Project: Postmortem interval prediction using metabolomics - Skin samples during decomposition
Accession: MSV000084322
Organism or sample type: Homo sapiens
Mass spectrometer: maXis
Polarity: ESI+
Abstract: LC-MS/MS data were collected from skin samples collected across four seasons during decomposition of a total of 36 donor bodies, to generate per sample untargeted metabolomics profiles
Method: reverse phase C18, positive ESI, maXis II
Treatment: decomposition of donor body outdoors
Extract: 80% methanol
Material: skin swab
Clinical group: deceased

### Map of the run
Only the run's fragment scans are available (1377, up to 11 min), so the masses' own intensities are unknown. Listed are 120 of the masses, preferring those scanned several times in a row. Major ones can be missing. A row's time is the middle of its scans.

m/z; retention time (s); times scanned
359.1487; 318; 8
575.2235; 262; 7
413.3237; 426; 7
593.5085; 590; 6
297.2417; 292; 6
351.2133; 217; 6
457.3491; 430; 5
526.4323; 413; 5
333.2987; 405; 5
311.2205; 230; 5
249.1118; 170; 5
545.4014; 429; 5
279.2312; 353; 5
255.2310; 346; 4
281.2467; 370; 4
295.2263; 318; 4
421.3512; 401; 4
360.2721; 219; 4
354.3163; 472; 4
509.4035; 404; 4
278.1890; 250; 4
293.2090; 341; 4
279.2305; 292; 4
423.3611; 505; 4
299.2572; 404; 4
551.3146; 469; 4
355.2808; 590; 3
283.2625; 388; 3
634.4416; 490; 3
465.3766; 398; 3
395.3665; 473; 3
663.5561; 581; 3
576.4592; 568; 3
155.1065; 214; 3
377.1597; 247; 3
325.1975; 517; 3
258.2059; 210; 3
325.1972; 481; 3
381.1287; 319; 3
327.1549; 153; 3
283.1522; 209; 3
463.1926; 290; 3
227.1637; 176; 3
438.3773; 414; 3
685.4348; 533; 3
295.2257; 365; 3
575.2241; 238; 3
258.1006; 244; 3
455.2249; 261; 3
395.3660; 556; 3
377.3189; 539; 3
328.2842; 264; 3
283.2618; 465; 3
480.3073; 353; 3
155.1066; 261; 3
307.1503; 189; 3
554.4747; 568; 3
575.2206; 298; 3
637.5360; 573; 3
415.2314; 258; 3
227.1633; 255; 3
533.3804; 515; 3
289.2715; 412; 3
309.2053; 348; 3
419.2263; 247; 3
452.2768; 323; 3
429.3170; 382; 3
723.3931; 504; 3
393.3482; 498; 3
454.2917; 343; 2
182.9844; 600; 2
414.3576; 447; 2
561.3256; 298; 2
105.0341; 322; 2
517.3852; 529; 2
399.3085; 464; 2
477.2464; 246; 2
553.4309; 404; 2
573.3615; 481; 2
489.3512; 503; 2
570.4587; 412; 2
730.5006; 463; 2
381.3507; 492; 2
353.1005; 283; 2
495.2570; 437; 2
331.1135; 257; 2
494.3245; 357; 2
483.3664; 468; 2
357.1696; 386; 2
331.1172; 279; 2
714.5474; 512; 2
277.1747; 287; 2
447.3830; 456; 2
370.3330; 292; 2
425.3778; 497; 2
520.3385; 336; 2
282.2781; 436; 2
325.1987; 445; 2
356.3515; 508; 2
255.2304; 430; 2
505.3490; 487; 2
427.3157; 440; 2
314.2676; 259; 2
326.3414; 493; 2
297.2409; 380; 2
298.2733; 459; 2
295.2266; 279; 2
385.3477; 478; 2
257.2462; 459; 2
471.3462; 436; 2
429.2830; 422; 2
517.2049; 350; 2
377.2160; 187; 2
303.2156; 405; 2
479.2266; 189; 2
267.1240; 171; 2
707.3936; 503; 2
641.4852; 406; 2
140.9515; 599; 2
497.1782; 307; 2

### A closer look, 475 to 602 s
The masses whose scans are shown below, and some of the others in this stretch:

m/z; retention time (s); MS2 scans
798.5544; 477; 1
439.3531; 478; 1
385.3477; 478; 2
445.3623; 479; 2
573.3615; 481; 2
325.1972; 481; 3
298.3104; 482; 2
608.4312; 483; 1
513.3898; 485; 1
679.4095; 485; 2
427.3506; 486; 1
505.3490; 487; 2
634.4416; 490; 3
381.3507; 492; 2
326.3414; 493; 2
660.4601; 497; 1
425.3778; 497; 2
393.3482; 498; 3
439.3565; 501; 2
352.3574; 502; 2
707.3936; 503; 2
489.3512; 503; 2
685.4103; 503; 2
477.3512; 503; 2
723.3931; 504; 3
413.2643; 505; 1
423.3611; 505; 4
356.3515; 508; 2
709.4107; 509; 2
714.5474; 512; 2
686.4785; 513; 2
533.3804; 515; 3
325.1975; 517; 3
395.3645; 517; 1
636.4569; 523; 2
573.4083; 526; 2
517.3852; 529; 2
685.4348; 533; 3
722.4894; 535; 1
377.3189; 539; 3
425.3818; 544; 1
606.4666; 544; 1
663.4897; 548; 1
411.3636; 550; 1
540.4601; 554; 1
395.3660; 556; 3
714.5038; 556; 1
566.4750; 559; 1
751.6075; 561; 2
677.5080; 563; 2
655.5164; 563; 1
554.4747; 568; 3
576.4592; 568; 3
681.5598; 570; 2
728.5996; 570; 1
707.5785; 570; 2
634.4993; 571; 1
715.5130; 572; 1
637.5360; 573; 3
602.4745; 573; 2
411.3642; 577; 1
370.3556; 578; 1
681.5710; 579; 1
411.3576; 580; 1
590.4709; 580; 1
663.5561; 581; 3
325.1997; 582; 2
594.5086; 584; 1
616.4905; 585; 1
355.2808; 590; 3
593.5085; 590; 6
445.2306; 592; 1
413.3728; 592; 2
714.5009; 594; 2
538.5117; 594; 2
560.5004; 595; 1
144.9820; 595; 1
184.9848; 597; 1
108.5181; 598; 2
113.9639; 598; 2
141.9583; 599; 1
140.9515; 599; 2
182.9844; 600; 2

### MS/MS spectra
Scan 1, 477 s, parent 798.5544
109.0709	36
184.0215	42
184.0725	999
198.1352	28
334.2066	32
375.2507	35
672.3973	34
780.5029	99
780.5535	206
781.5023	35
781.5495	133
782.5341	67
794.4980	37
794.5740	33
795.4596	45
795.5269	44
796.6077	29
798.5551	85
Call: Tentatively the lipid PC 36:4;O (C44H80NO9P, [M+H]+). A better scan would help confirm this.
Annotated peaks: 184.0725 = C5H15NO4P+; 780.5535 = C44H79NO8P+; 782.5341 = C43H77NO9P+

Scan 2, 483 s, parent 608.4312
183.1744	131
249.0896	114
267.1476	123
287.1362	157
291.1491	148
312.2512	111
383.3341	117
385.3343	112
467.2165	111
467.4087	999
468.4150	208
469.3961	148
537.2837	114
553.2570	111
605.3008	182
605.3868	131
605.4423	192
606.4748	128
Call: Best ion formula, uncertain: C31H63NO8P+.

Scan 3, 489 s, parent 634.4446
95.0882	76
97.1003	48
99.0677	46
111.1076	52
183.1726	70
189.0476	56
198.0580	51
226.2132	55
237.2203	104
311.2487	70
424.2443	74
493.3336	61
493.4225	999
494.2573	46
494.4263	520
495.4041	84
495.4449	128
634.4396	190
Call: phosphatidylethanolamine; PE 28:1; C33H64NO8P; [M+H]+. Sum composition; the individual chains are not resolved.
Annotated peaks: 97.1003 = C7H13+; 183.1726 = C12H23O+; 237.2203 = C16H29O+; 424.2443 = C19H39NO7P+; 493.3336 = C25H50O7P+; 493.4225 = C31H57O4+; 495.4041 = C30H55O5+; 495.4449 = C31H59O4+; 634.4396 = precursor

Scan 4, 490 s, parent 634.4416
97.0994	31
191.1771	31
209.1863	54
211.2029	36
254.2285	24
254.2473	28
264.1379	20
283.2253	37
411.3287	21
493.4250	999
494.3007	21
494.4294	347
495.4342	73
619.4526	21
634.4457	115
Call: PE 28:1, C33H64NO8P, [M+H]+; phosphatidylethanolamine by its class-specific fragments.
Annotated peaks: 493.4250 = C31H57O4+; 634.4457 = precursor

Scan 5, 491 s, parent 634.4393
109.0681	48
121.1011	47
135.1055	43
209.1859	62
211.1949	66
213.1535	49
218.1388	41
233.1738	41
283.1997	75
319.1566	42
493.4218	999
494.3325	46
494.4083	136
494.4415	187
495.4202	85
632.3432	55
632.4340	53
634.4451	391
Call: Fragments are those of a phosphatidylethanolamine. Mass fits PE 28:1, C33H64NO8P, as [M+H]+. Only the total of carbons and double bonds is known.
Annotated peaks: 121.1011 = C9H13+; 218.1388 = C10H20NO4+; 233.1738 = C12H25O4+; 493.4218 = C31H57O4+; 495.4202 = C27H60O5P+; 634.4451 = precursor

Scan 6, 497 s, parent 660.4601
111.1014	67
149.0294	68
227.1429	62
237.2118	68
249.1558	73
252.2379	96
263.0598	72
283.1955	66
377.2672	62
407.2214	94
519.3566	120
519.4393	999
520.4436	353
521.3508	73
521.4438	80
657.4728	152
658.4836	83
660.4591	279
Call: [M+H]+ of PE 30:2, C35H66NO8P (rule-based lipid annotation).
Annotated peaks: 377.2672 = C23H37O4+; 407.2214 = C19H36O7P+; 519.4393 = C33H59O4+; 660.4591 = precursor

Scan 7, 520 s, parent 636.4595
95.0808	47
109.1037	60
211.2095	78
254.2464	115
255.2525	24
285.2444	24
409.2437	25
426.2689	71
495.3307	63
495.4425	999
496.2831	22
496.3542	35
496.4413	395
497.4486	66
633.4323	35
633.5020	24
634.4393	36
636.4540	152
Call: Fragments are those of a phosphatidylethanolamine. Mass fits PE 28:0, C33H66NO8P, as [M+H]+.
Annotated peaks: 254.2464 = C16H32NO+; 495.4425 = C31H59O4+; 636.4540 = precursor

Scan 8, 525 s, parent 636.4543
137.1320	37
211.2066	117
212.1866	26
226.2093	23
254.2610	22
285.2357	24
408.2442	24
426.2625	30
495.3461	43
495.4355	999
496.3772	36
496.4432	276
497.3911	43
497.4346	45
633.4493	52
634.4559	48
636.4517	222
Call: Fragments are those of a phosphatidylethanolamine. Mass fits PE 28:0, C33H66NO8P, as [M+H]+.
Annotated peaks: 211.2066 = C14H27O+; 495.3461 = C25H52O7P+

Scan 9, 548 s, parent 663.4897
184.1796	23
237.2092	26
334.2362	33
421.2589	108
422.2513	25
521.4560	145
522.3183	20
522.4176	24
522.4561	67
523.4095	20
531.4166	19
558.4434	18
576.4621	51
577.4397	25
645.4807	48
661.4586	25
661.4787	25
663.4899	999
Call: Ranked ion formulas (unconfirmed): C38H67N2O7+ 0.65. Top candidate: [M+H]+ of C38H66N2O7. Assuming C38H67N2O7+: peaks explained: 645.4807 C38H65N2O6+, 577.4397 C37H57N2O3+, 576.4621 C35H62NO5+, 522.4561 C32H60NO4+, 522.4176 C31H56NO5+, 422.2513 C23H36NO6+, 421.2589 C24H37O6+, 334.2362 C20H32NO3+. Mass differences fit H2O to 645.4807.

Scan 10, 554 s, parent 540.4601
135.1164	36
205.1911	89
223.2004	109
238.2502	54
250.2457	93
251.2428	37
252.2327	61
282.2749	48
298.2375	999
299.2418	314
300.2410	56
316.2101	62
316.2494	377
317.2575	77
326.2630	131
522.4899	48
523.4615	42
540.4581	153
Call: Best ion formula, uncertain: C32H62NO5+.
Annotated peaks: 252.2327 = C16H30NO+; 298.2375 = C17H32NO3+; 316.2101 = C16H30NO5+; 316.2494 = C17H34NO4+; 540.4581 = precursor

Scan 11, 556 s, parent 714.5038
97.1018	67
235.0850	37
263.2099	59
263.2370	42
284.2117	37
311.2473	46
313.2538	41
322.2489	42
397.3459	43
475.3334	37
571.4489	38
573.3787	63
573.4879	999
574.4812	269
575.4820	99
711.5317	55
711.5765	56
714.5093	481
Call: [M+H]+ of PE 34:3, C39H72NO8P (rule-based lipid annotation). Sum composition; the individual chains are not resolved.
Annotated peaks: 97.1018 = C7H13+; 263.2370 = C18H31O+; 313.2538 = C22H33O+; 322.2489 = C16H37NO3P+; 397.3459 = C28H45O+; 573.4879 = C37H65O4+; 714.5093 = precursor

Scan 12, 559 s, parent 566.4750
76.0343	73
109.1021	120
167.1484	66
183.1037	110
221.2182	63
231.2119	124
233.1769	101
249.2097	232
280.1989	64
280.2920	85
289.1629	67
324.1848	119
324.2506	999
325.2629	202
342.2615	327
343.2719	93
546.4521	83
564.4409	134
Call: Ranked ion formulas (unconfirmed): C34H64NO5+ 0.47. By mass alone: 109.1021 C8H13+.

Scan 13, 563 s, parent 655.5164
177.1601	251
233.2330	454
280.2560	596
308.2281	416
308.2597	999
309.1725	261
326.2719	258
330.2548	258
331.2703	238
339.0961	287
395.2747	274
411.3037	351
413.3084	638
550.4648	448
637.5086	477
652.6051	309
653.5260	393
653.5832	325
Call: Best ion formula, uncertain: C37H71N2O7+. A better scan would help confirm this.
Structure candidates for C37H70N2O7 [M+H]+, most likely first: CC(C)CCCCCCCCCCCC(=O)OC(CCCCCCCCCCCC(C)C)CC(=O)NCC(=O)NC(CO)C(=O)O 9%; NAGlySer 15:0/17:0, CCCCCCCCCCCCCCC(=O)OC(CCCCCCCC)CCCCCCCC(=O)NCC(=O)NC(CO)C(=O)O 8%; CCCC(C)CCCCCCCCCC(CC(=O)NCC(=O)NC(CO)C(=O)O)OC(=O)CCCCCCCCCCCC(C)C 3%; something else 80%
Annotated peaks: 177.1601 = C8H21N2O2+; 308.2597 = C19H34NO2+; 395.2747 = C18H39N2O7+; 411.3037 = C19H43N2O7+; 550.4648 = C30H64NO7+; 637.5086 = C37H69N2O6+

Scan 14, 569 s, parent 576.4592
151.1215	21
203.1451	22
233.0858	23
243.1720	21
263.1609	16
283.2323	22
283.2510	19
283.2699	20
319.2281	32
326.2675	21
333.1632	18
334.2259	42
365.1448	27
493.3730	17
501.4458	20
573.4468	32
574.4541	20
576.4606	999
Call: Best ion formula, uncertain: C33H63NNaO5+. This ion alone may not settle the call.

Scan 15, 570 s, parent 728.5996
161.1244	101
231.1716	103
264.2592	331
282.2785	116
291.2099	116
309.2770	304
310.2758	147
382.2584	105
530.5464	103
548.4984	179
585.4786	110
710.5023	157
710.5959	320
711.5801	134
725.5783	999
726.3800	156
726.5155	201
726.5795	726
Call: Mass differences fit NH3 to 711.5801, H2O to 710.5959.

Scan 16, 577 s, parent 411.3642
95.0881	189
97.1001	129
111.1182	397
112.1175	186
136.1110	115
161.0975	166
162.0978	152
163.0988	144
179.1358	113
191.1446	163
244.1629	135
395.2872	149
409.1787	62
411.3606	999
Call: Best ion formula, uncertain: C29H47O+. A better scan would help confirm this.

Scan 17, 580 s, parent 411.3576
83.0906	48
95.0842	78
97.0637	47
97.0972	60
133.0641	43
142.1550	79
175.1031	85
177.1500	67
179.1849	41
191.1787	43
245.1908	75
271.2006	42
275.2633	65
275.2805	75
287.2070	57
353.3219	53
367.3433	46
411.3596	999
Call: Best ion formula, uncertain: C29H47O+. A better scan would help confirm this.

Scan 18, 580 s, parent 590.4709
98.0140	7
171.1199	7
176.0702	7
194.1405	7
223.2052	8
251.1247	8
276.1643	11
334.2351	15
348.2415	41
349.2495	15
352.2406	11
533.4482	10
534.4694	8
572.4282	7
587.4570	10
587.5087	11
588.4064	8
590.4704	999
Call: Best ion formula, uncertain: C34H65NNaO5+. This ion alone may not settle the call.

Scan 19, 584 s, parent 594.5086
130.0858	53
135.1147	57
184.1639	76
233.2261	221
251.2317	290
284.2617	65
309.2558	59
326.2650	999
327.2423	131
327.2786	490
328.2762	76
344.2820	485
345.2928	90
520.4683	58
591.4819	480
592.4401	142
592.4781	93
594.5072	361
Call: Best ion formula, uncertain: C36H68NO5+.

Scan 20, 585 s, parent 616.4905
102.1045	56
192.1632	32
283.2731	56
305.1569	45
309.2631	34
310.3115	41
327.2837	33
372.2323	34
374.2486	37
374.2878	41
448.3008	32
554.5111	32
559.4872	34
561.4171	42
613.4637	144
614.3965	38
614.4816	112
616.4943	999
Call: Best ion formula, uncertain: C36H67NNaO5+. This ion alone may not settle the call.

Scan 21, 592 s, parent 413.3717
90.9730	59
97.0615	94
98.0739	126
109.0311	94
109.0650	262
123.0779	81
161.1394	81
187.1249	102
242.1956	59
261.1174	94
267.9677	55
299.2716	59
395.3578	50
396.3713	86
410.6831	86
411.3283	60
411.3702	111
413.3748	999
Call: Best ion formula, uncertain: C29H49O+. A better scan would help confirm this.

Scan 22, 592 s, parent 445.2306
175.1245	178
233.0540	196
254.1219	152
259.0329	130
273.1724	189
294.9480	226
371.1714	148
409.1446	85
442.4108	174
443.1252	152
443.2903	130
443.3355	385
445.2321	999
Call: Best ion formula, uncertain: C20H39NaO7P+. A better scan would help confirm this.

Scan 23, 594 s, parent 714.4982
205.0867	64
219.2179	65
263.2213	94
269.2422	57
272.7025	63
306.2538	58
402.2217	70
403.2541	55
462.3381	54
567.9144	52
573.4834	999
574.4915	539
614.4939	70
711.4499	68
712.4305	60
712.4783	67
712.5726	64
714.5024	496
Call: Tentatively the lipid PE 34:3 (C39H72NO8P, [M+H]+).
Annotated peaks: 205.0867 = C12H13O3+; 263.2213 = C14H31O4+; 402.2217 = C16H37NO8P+; 574.4915 = C33H69NO4P+; 714.5024 = precursor

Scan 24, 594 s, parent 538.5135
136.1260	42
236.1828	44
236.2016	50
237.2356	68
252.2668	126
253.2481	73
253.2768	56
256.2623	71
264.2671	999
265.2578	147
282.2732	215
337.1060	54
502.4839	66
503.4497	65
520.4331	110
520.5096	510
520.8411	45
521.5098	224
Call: Tentatively the lipid Cer 34:1;O2 (C34H67NO3, [M+H]+).
Annotated peaks: 236.2016 = C15H26NO+; 252.2668 = C17H34N+; 256.2623 = C16H34NO+; 264.2671 = C18H34N+; 520.5096 = C34H66NO2+

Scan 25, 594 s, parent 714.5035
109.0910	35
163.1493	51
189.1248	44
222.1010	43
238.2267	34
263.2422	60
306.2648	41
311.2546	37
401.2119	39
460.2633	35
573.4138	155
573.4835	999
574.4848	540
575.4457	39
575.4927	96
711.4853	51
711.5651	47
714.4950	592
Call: [M+H]+ of PE 34:3, C39H72NO8P (rule-based lipid annotation). Sum composition; the individual chains are not resolved.
Annotated peaks: 163.1493 = C12H19+; 306.2648 = C16H36NO4+; 574.4848 = C36H64NO4+

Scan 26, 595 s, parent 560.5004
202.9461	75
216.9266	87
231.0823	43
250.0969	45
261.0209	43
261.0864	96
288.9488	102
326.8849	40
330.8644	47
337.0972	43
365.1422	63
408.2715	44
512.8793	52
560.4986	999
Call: Best ion formula, uncertain: C34H67NNaO3+. This ion alone may not settle the call.

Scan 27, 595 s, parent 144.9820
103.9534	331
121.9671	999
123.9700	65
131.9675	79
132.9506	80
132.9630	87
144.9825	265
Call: Best ion formula, uncertain: C5H2N2NaS+. A better scan would help confirm this. Some main peaks are unassigned, so the spectrum may be mixed.

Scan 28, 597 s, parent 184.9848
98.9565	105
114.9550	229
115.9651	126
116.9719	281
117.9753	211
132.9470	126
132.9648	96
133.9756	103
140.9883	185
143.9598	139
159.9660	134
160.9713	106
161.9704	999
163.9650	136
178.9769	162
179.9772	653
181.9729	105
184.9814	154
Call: Likely inorganic or metal-containing ion. A better scan would help confirm this.

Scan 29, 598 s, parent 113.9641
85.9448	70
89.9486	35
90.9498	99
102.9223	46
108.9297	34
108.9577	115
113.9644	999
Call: Reads as iron adduct ion (FeC2H4NO+). A better scan would help confirm this.

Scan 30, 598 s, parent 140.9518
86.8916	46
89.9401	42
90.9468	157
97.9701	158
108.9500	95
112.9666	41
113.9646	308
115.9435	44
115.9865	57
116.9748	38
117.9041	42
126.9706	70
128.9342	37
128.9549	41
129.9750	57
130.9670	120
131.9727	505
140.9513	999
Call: Likely inorganic or metal-containing ion. A better scan would help confirm this.

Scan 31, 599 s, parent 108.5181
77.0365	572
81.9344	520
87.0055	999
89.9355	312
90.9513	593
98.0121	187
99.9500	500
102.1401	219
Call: Likely inorganic or metal-containing ion. A better scan would help confirm this.

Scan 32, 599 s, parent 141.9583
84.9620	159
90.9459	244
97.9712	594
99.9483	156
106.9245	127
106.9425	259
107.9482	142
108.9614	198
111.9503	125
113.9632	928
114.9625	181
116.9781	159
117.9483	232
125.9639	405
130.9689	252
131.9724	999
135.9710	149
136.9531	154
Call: Likely inorganic or metal-containing ion.

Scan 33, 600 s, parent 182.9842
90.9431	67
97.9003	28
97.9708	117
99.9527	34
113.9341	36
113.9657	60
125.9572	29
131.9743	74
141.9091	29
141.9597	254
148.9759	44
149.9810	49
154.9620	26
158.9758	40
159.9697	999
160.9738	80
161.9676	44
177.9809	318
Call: Likely inorganic or metal-containing ion.

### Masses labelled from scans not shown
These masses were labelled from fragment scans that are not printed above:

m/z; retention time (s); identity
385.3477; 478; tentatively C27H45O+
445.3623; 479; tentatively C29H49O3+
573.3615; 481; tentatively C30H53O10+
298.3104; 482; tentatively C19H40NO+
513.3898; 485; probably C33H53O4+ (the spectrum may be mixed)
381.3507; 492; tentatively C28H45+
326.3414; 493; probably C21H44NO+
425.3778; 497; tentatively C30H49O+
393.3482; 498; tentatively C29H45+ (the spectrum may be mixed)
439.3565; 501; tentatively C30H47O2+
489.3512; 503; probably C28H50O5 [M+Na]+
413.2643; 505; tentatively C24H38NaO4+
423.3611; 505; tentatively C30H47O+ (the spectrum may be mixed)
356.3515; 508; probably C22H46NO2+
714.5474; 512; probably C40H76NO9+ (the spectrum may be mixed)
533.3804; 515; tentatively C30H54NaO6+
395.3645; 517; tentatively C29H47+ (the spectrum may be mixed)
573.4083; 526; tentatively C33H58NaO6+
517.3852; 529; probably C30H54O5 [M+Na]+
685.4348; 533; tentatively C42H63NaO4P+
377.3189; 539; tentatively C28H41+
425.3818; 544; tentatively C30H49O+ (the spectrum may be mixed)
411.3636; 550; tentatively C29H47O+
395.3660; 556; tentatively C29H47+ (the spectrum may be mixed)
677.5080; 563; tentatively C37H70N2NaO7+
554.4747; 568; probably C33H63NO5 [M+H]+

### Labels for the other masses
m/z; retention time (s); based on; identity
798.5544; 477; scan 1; tentatively PC 36:4;O, C44H80NO9P [M+H]+
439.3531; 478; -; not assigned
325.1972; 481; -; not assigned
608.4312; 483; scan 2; tentatively C31H63NO8P+
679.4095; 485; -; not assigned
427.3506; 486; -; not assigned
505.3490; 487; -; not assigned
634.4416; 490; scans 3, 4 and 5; PE 28:1, C33H64NO8P [M+H]+
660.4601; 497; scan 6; PE 30:2, C35H66NO8P [M+H]+
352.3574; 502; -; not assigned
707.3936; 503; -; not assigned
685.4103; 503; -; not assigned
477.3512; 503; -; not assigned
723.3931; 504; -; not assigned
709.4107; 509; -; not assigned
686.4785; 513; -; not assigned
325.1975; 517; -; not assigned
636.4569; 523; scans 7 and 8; PE 28:0, C33H66NO8P [M+H]+
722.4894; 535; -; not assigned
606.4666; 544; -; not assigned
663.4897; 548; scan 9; not assigned
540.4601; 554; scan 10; tentatively C32H62NO5+
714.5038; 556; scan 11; PE 34:3, C39H72NO8P [M+H]+
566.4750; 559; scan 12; not assigned
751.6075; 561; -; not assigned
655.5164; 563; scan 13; tentatively C37H71N2O7+
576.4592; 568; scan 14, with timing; probably [M+Na]+ of the molecule that gives 554.4747 (C33H63NO5)
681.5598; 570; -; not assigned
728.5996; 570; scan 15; not assigned
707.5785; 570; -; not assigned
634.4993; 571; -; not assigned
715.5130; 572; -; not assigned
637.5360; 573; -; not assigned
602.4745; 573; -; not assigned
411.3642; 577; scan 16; tentatively C29H47O+
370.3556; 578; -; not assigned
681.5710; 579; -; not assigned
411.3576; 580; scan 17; tentatively C29H47O+
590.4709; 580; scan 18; tentatively C34H65NNaO5+
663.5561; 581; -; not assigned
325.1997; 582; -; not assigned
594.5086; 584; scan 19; tentatively C36H68NO5+
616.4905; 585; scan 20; tentatively C36H67NNaO5+
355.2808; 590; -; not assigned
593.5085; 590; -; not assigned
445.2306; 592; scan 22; tentatively C20H39NaO7P+
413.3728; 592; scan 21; tentatively C29H49O+
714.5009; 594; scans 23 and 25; PE 34:3, C39H72NO8P [M+H]+
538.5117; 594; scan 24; tentatively Cer 34:1;O2, C34H67NO3 [M+H]+
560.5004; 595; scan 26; tentatively C34H67NNaO3+
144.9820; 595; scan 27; tentatively C5H2N2NaS+ (the spectrum may be mixed)
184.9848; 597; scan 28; probably an inorganic or metal-containing ion
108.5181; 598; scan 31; probably an inorganic or metal-containing ion
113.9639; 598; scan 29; probably an iron adduct ion
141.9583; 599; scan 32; probably an inorganic or metal-containing ion
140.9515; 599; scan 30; probably an inorganic or metal-containing ion
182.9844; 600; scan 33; probably an inorganic or metal-containing ion

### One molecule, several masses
- At 568 s, 2 masses probably come from one molecule, C33H63NO5: 554.4747 [M+H]+ and 576.4592 [M+Na]+.